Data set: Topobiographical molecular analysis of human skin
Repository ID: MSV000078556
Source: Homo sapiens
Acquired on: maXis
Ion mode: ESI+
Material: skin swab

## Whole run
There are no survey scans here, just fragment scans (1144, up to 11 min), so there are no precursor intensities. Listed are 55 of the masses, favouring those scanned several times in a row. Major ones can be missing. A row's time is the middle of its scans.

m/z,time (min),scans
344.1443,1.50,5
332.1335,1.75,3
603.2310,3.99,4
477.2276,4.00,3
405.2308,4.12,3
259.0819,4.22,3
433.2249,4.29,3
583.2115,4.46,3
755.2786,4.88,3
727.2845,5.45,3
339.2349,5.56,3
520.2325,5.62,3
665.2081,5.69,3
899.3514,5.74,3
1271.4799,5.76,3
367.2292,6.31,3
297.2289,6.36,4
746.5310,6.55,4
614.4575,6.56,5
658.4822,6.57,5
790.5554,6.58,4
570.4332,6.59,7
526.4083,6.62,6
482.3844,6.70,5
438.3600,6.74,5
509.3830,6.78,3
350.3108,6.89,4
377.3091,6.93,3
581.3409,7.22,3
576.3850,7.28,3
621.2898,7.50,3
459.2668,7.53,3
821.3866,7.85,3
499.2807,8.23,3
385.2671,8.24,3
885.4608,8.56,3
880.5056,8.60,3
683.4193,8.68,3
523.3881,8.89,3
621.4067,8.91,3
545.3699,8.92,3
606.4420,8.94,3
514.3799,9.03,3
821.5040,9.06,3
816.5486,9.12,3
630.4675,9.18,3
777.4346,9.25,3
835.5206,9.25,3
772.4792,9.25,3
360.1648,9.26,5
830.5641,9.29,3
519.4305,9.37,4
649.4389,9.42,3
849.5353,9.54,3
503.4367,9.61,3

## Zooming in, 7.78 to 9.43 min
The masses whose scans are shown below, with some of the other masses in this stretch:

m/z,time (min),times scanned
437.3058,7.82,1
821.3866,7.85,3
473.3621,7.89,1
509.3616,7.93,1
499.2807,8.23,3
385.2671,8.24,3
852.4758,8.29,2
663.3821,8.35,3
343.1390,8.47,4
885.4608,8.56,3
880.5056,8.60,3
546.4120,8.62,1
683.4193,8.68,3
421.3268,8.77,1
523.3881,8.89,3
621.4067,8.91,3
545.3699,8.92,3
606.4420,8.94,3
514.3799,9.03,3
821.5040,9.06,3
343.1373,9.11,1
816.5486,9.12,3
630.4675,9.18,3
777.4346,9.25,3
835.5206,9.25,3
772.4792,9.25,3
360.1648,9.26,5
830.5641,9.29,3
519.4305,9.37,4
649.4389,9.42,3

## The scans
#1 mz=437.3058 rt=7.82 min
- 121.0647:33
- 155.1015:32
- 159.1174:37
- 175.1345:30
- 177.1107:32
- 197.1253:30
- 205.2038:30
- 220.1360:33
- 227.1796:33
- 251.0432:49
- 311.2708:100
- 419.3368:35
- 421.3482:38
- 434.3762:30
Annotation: Tentative composition C29H41O3+. This spectrum alone may not be enough to confirm it.

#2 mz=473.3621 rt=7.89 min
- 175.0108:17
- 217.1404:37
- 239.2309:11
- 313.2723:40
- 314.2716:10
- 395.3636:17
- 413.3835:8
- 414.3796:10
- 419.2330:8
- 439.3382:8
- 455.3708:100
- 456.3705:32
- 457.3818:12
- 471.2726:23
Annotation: Tentative composition C30H49O4+. Much of the strong signal is not assigned to this ion.

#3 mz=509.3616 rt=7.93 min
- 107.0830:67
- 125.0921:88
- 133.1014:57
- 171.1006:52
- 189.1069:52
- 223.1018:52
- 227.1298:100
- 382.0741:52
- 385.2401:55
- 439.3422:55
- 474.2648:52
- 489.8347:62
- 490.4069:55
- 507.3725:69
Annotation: Tentative composition C33H49O4+. This ion alone may not settle the call.

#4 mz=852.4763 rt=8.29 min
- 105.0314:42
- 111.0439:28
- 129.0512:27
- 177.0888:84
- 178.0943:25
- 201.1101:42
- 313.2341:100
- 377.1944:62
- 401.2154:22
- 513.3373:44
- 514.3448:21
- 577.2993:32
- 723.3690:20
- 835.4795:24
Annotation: Tentative composition C44H70NO15+.
Assigned peaks: 105.0314 C7H5O+; 111.0439 C6H7O2+; 177.0888 C11H13O2+; 201.1101 C10H17O4+; 313.2341 C18H33O4+; 377.1944 C21H29O6+; 401.2154 C20H33O8+; 513.3373 C28H49O8+; 514.3448 C31H48NO5+; 723.3690 C41H55O11+

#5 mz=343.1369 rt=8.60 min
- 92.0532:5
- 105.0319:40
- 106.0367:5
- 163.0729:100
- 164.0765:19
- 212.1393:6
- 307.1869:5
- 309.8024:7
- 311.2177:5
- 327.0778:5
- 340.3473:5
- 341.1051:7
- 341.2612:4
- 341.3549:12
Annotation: Tentative composition C16H23O8+. A better scan would help confirm this.
Assigned peaks: 105.0319 C7H5O+; 163.0729 C10H11O2+

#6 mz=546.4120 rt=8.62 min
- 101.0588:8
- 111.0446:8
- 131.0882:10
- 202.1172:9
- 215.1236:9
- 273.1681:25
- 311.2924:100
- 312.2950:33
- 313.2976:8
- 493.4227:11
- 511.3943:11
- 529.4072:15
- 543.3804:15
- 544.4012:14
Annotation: Tentative composition C28H61KNO6+. This ion alone may not settle the call.

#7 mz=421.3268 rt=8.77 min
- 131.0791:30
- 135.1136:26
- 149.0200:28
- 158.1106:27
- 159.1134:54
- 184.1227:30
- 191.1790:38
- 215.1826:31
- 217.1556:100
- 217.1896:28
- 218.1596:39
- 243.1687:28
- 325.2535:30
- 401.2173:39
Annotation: Tentative composition C24H46NaO4+. This ion alone may not settle the call.

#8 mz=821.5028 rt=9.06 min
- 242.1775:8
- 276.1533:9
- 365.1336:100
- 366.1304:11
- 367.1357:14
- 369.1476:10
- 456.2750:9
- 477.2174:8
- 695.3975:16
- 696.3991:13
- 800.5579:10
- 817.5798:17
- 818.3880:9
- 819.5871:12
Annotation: Ion C43H74NaO13+, likely [M+Na]+ of C43H74O13; structure open. This ion alone may not settle the call.

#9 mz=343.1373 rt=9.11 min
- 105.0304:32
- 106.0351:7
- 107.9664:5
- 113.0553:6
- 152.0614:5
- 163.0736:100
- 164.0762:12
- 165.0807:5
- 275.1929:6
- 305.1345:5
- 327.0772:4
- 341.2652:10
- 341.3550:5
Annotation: Tentative composition C16H23O8+. A better scan would help confirm this.
Assigned peaks: 163.0736 C10H11O2+

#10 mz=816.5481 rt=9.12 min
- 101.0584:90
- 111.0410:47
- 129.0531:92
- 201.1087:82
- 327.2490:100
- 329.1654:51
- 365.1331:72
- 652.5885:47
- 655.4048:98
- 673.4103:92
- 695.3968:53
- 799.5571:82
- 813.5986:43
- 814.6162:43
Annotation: Appears at about the same time as scan 8, and the two masses fit one molecule, C43H74O13, as [M+Na]+ there and [M+NH4]+ here. The ion is then C43H78NO13+.
Assigned peaks: 101.0584 C5H9O2+; 129.0531 C6H9O3+; 201.1087 C10H17O4+; 327.2490 C19H35O4+; 655.4048 C35H59O11+; 673.4103 C35H61O12+

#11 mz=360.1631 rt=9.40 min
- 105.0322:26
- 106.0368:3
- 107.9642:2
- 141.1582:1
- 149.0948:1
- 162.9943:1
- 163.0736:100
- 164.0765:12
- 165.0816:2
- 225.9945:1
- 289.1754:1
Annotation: Tentative composition C16H26NO8+. A better scan would help confirm this.
Assigned peaks: 105.0322 C7H5O+; 163.0736 C10H11O2+

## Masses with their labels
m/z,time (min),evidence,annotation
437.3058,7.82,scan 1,tentatively C29H41O3+
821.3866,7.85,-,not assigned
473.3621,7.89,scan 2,tentatively C30H49O4+ (the spectrum may be mixed)
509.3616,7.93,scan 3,tentatively C33H49O4+
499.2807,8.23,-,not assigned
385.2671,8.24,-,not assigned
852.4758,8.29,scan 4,tentatively C44H70NO15+
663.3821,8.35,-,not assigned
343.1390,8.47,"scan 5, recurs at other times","tentatively C16H23O8+ (perhaps background, or a peak's tail)"
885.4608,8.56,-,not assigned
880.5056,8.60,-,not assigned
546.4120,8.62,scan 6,tentatively C28H61KNO6+
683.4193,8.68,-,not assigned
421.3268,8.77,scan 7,tentatively C24H46NaO4+
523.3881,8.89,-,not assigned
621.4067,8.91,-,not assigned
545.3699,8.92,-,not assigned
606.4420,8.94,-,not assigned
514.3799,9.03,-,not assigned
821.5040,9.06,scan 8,probably C43H74O13 [M+Na]+
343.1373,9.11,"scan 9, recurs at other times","tentatively C16H23O8+ (perhaps background, or a peak's tail)"
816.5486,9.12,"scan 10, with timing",probably [M+NH4]+ of the molecule that gives 821.5040 (C43H74O13)
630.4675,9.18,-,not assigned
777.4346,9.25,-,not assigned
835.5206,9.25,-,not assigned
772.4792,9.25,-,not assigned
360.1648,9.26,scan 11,tentatively C16H26NO8+
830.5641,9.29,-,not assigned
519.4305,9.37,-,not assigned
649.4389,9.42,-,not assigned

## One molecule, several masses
- At 9.06 min, 2 masses probably come from one molecule, C43H74O13: 821.5040 [M+Na]+ and 816.5486 [M+NH4]+.